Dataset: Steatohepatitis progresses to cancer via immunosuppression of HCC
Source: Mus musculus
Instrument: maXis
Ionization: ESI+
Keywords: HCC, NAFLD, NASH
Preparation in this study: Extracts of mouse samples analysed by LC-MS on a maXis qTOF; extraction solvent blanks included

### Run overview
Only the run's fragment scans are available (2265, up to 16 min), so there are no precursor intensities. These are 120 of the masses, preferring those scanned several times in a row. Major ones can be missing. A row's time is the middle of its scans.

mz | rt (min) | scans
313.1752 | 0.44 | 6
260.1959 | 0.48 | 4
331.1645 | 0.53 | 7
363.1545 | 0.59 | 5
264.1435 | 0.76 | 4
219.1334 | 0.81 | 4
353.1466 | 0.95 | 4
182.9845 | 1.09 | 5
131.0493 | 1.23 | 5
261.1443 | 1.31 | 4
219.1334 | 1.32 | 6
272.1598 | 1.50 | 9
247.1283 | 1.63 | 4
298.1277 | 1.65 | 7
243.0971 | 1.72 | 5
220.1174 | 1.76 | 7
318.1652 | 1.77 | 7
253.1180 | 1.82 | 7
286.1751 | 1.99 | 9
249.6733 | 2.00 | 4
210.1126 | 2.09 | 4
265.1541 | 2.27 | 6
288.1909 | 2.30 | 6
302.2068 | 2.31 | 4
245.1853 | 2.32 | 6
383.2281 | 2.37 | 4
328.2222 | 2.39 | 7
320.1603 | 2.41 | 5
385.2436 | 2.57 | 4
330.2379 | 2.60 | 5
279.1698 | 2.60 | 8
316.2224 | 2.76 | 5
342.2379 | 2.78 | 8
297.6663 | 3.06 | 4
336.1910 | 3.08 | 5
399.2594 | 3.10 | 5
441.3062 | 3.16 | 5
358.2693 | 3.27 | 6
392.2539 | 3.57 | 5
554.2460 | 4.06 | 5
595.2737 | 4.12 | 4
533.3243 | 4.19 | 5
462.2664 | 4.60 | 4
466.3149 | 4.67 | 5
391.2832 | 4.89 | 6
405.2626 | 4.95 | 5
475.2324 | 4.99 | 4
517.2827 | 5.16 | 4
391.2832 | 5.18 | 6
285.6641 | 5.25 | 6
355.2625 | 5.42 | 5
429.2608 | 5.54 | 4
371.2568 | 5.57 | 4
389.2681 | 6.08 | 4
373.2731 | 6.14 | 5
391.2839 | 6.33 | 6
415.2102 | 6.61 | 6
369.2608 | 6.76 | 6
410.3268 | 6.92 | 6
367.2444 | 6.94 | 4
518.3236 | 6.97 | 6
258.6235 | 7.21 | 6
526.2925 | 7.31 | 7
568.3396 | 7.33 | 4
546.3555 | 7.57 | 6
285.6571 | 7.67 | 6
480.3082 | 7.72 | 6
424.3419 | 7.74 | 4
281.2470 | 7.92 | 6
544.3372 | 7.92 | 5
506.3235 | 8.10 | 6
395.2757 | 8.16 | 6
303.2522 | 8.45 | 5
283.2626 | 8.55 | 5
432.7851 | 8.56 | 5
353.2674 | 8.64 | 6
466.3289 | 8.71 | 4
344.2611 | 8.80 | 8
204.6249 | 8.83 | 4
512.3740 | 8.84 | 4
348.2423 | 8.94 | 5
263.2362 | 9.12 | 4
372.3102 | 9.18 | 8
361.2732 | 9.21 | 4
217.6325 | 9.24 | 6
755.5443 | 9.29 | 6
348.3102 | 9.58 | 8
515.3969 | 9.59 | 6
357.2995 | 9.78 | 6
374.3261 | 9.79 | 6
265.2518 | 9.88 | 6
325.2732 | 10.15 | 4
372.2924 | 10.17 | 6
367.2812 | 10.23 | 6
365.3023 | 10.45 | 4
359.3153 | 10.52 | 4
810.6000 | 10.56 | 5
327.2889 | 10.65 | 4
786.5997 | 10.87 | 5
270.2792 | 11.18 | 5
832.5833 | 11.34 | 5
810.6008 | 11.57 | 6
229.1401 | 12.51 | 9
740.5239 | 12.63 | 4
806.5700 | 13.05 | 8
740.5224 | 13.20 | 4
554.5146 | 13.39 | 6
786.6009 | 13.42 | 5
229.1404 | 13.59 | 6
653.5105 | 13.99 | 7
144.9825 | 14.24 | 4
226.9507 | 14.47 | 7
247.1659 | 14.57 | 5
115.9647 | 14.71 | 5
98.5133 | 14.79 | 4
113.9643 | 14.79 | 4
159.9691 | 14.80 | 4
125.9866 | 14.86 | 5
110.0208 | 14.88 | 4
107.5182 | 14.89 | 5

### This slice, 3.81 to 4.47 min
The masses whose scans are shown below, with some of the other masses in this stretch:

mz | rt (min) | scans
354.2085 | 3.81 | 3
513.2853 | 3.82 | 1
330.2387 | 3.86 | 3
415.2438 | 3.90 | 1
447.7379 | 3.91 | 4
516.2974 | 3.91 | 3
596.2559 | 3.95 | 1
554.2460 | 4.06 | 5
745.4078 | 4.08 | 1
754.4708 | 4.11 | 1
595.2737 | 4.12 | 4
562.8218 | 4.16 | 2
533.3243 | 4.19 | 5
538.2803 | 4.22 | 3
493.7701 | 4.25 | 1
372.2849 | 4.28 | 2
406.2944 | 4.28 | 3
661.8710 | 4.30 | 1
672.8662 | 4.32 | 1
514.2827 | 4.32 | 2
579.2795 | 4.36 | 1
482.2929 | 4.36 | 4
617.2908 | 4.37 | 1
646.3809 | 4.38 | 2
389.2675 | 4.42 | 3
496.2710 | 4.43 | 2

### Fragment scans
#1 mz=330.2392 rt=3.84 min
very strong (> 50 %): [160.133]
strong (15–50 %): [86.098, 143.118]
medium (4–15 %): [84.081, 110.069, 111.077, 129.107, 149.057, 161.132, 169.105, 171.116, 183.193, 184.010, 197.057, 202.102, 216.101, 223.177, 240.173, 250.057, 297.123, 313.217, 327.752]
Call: Ion C16H32N3O4+, likely [M+H]+ of C16H31N3O4; structure open. This scan alone may not settle the call.
Fragment ions:
  171.116 C13H15+
  161.132 C12H17+
  160.133 C8H18NO2+
  143.118 C7H15N2O+
  86.098 C5H12N+
  84.081 C5H10N+

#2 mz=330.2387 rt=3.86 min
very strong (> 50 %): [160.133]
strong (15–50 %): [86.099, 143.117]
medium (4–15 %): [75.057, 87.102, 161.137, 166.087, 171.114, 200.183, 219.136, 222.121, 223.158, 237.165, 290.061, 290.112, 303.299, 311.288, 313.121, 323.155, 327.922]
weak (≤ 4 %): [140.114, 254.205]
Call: Ion C16H32N3O4+, likely [M+H]+ of C16H31N3O4; structure open.
Fragment ions:
  171.114 C8H15N2O2+
  166.087 C9H12NO2+
  160.133 C8H18NO2+
  143.117 C7H15N2O+

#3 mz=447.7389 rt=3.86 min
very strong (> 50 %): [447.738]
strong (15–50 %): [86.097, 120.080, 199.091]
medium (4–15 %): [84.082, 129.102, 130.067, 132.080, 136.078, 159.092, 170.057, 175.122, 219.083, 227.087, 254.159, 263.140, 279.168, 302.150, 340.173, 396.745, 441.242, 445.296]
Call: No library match. No confident formula. Fragments with one fitting formula: 159.092 C10H11N2+, 129.102 C6H13N2O+, 120.080 C8H10N+, 86.097 C5H12N+. Possible markers: 159.092 (tryptophan immonium), 120.080 (phenylalanine immonium), 86.097 (leucine or isoleucine immonium).

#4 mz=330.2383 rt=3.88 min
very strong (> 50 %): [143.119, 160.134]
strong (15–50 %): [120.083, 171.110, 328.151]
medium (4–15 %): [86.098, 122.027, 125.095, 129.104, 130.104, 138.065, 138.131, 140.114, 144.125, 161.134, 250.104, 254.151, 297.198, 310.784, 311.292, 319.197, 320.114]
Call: Ion C16H32N3O4+, likely [M+H]+ of C16H31N3O4; structure open. Much of the strong signal is not assigned to this ion.

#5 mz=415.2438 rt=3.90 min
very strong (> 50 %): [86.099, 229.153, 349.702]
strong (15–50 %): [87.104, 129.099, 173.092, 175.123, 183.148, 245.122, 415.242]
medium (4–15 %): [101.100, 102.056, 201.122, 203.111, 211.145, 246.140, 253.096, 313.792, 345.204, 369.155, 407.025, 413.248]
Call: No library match. No confident formula. Fragments with one fitting formula: 173.092 C7H13N2O3+.

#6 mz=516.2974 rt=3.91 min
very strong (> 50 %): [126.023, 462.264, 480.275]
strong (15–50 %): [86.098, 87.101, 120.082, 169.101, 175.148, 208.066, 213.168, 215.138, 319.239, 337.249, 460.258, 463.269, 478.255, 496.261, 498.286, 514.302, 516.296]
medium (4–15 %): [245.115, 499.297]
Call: Composition C26H46NO7S+; not identified further.

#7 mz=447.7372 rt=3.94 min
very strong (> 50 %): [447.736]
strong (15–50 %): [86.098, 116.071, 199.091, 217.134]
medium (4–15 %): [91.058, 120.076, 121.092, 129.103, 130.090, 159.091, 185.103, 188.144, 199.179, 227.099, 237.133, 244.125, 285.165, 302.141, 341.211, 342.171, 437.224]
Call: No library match. No confident formula. Fragments with one fitting formula: 129.103 C6H13N2O+, 116.071 C5H10NO2+.

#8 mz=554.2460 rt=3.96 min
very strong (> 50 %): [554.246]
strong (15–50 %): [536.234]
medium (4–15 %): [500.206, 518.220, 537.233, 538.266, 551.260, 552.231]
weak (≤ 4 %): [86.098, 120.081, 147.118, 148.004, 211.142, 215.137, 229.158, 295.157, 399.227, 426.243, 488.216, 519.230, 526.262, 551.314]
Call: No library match. No confident formula. Fragments with one fitting formula: 120.081 C8H10N+. Possible markers: 120.081 (phenylalanine immonium).

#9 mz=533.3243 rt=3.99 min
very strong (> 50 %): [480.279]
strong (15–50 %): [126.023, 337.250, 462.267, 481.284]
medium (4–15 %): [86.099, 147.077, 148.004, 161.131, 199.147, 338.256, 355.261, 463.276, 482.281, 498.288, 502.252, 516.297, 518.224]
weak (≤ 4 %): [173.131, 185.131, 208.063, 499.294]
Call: Tentatively taurohyocholic acid, CC(CCC(=O)NCCS(=O)(=O)O)C1CCC2C3C(O)C(O)C4CC(O)CCC4(C)C3CCC12C or a related isomer (C26H45NO7S, [M+NH4]+). Likely class: Steroids and steroid derivatives.
Fragment ions:
  498.288 C26H44NO6S+ loss of H2O + NH3
  480.279 C26H42NO5S+ loss of 2 H2O + NH3
  463.276 C26H41NO4S+•
  462.267 C26H40NO4S+
  337.250 C19H33N2O3+
  147.077 C5H11N2O3+
  126.023 C2H8NO3S+
Chance of each structure for C26H45NO7S [M+NH4]+:
  taurohyocholic acid, CC(CCC(=O)NCCS(=O)(=O)O)C1CCC2C3C(O)C(O)C4CC(O)CCC4(C)C3CCC12C: 0.15
  other: 0.85

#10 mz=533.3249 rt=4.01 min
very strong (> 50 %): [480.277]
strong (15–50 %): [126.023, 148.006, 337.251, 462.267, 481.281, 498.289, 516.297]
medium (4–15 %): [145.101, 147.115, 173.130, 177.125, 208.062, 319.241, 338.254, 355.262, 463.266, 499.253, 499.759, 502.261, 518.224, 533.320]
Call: Tentatively taurohyocholic acid, CC(CCC(=O)NCCS(=O)(=O)O)C1CCC2C3C(O)C(O)C4CC(O)CCC4(C)C3CCC12C or a related isomer (C26H45NO7S, [M+NH4]+). Likely class: Steroids and steroid derivatives.
Fragment ions:
  516.297 C26H46NO7S+ loss of NH3
  498.289 C26H44NO6S+ loss of H2O + NH3
  480.277 C26H42NO5S+ loss of 2 H2O + NH3
  462.267 C26H40NO4S+
  355.262 C24H35O2+
  337.251 C16H37N2O3S+
  319.241 C16H35N2O2S+
  173.130 C8H17N2O2+
  148.006 C4H6NO3S+
  145.101 C11H13+
Chance of each structure for C26H45NO7S [M+NH4]+:
  taurohyocholic acid, CC(CCC(=O)NCCS(=O)(=O)O)C1CCC2C3C(O)C(O)C4CC(O)CCC4(C)C3CCC12C: 0.15
  other: 0.85

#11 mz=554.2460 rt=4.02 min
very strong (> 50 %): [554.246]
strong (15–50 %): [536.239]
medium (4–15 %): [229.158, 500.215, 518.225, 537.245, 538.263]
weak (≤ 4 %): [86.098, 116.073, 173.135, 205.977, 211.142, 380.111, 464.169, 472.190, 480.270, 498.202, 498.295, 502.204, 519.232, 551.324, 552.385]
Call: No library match. Tentative formulas, best first: C27H37N3NaO8+ 0.57. If right, neutral C27H37N3O8, [M+Na]+. Assuming C27H37N3NaO8+: peaks explained: 536.239 C27H35N3NaO7+, 464.169 C24H27NNaO7+, 380.111 C19H19NNaO6+, 211.142 C9H20N2NaO2+. Neutral losses: 2 H2O to 518.225, 3 H2O to 500.215.

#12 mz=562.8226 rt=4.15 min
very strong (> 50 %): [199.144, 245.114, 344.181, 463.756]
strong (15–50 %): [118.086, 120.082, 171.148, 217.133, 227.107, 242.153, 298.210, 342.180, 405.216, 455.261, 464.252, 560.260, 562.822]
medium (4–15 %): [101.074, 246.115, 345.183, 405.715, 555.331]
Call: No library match. No confident formula. Fragments with one fitting formula: 120.082 C8H10N+, 118.086 C5H12NO2+. Possible markers: 120.082 (phenylalanine immonium).

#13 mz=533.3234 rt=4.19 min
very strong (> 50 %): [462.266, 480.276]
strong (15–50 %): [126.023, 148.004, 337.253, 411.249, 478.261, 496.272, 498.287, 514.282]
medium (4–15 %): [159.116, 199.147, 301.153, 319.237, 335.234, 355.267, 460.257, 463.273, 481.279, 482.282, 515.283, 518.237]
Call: Tentatively taurohyocholic acid, CC(CCC(=O)NCCS(=O)(=O)O)C1CCC2C3C(O)C(O)C4CC(O)CCC4(C)C3CCC12C or a related isomer (C26H45NO7S, [M+NH4]+). Likely class: Steroids and steroid derivatives.
Fragment ions:
  498.287 C26H44NO6S+ loss of H2O + NH3
  480.276 C26H42NO5S+ loss of 2 H2O + NH3
  463.273 C23H43O7S+ loss of C3H6N2
  462.266 C26H40NO4S+
  411.249 C21H35N2O6+
  355.267 C21H39O2S+
  335.234 C19H31N2O3+
  319.237 C19H31N2O2+
  301.153 C14H23NO6+•
  159.116 C12H15+
  126.023 C2H8NO3S+
Chance of each structure for C26H45NO7S [M+NH4]+:
  taurohyocholic acid, CC(CCC(=O)NCCS(=O)(=O)O)C1CCC2C3C(O)C(O)C4CC(O)CCC4(C)C3CCC12C: 0.14
  other: 0.86

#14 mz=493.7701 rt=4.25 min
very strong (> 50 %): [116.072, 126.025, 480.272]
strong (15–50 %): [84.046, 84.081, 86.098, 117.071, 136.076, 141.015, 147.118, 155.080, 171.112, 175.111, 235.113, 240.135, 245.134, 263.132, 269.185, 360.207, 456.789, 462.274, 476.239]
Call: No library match. No confident formula. Fragments with one fitting formula: 136.076 C8H10NO+, 84.081 C5H10N+. Possible markers: 136.076 (tyrosine immonium), 84.081 (lysine or pipecolate immonium).

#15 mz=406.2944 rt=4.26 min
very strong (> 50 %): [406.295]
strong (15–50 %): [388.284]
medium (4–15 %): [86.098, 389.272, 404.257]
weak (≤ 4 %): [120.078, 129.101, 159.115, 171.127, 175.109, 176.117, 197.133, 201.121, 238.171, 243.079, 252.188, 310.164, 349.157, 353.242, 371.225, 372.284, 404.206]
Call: Ion formula probably C24H40NO4+.

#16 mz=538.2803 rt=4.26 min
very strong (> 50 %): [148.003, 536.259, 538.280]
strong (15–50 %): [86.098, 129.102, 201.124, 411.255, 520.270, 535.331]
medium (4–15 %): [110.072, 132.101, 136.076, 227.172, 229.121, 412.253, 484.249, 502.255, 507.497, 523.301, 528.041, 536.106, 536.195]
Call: This mass peaks at the same time as that of scan 9, and together they fit one molecule, C26H45NO7S, as [M+NH4]+ there and [M+Na]+ here. The ion is then C26H45NNaO7S+.

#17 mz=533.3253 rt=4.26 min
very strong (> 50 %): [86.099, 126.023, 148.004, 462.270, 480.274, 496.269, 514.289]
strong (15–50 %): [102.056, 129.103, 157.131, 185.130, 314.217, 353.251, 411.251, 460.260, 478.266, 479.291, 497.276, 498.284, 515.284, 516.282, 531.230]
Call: Ion formula probably C26H49N2O7S+.

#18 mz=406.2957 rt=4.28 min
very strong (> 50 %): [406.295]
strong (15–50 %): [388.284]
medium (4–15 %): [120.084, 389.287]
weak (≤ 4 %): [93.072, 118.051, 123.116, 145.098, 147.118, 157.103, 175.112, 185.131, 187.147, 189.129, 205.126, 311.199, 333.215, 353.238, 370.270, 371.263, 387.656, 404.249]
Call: Ion formula probably C24H40NO4+.
Fragment ions:
  406.295 C24H40NO4+ precursor
  388.284 C24H38NO3+ loss of H2O
  189.129 C13H17O+
  175.112 C12H15O+
  147.118 C11H15+
  118.051 C4H8NO3+

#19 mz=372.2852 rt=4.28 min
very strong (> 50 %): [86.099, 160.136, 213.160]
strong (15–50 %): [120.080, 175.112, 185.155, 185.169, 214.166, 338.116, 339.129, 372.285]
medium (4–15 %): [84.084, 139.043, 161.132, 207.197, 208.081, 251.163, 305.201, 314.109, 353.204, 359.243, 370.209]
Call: Ion formula probably C19H38N3O4+. This scan alone may not settle the call. Much of the strong signal is not assigned to this ion.

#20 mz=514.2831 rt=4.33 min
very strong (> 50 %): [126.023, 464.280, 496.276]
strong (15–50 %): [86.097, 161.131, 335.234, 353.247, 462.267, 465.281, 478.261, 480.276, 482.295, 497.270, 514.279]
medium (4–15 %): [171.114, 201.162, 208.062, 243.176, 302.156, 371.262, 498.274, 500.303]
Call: Composition C26H44NO7S+; not identified further.

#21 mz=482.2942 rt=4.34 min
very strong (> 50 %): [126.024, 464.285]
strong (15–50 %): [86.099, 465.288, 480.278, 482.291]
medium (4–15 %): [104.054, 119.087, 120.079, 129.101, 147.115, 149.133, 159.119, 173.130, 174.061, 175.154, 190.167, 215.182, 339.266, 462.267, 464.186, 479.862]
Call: Ion formula probably C26H44NO5S+. This ion alone may not settle the call.

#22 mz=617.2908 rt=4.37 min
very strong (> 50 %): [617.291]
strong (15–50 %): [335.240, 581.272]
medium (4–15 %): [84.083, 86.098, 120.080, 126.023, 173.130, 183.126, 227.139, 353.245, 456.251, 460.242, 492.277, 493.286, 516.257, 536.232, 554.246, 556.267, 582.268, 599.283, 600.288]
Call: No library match. No confident formula. Neutral losses: H2O to 599.283, 2 H2O to 581.272.

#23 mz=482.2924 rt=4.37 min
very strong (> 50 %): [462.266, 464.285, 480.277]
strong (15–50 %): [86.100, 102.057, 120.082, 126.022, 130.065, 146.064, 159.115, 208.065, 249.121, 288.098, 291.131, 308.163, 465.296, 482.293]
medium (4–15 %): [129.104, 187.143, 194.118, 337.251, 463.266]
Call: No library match. Tentative formulas, best first: C26H44NO5S+ 0.87. Assuming C26H44NO5S+: assigned product ions: 464.285 C26H42NO4S+, 208.065 C7H14NO4S+, 194.118 C11H16NO2+, 146.064 C6H12NOS+, 130.065 C9H8N+, 126.022 C2H8NO3S+, 120.082 C8H10N+.

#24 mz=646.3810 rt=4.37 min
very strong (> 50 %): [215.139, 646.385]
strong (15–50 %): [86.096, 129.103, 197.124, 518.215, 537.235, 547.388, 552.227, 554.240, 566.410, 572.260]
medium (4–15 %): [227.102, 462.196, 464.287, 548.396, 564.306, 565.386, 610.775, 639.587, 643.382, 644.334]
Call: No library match. No confident formula. Fragments with one fitting formula: 129.103 C6H13N2O+, 86.096 C5H12N+. Possible markers: 86.096 (leucine or isoleucine immonium).

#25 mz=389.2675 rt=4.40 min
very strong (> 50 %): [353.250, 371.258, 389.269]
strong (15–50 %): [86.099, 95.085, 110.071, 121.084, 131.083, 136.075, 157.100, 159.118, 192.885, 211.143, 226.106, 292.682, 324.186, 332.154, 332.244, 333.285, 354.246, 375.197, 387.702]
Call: Ion formula probably C24H37O4+. Much of the strong signal is not assigned to this ion.

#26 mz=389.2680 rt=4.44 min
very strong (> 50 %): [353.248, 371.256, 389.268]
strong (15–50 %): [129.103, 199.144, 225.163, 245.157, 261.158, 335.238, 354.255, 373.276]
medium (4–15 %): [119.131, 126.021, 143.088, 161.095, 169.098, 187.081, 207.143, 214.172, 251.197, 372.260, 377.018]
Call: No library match. No confident formula. Neutral losses: 2 H2O to 353.248. Fragments with one fitting formula: 169.098 C8H13N2O2+, 129.103 C6H13N2O+.

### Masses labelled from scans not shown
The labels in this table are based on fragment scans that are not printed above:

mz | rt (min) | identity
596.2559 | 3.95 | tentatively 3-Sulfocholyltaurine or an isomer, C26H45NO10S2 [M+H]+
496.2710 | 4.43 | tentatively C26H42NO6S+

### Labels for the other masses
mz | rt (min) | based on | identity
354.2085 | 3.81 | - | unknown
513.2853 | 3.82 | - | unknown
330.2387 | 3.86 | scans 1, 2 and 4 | probably C16H31N3O4 [M+H]+
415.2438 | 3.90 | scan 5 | unknown
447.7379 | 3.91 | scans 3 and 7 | unknown
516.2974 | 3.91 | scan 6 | probably C26H46NO7S+
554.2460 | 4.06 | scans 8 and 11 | unknown
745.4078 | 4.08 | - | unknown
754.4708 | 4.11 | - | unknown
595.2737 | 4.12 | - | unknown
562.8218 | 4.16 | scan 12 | unknown
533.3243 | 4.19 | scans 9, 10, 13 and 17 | tentatively taurohyocholic acid or an isomer, C26H45NO7S [M+NH4]+
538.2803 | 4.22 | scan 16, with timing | probably [M+Na]+ of the molecule that gives 533.3243 (tentatively taurohyocholic acid or an isomer)
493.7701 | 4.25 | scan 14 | unknown
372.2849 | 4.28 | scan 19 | tentatively C19H38N3O4+ (the spectrum may be mixed)
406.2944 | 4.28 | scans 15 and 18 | tentatively C24H40NO4+
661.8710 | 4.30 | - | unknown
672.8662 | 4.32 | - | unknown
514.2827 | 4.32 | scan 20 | probably C26H44NO7S+
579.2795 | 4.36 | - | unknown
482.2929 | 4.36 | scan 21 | tentatively C26H44NO5S+
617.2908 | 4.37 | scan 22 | unknown
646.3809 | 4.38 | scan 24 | unknown
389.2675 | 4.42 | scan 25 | tentatively C24H37O4+ (the spectrum may be mixed)

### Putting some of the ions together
- At 4.19 min, 2 masses probably come from one molecule, tentatively taurohyocholic acid or an isomer (C26H45NO7S): 533.3243 [M+NH4]+ and 538.2803 [M+Na]+.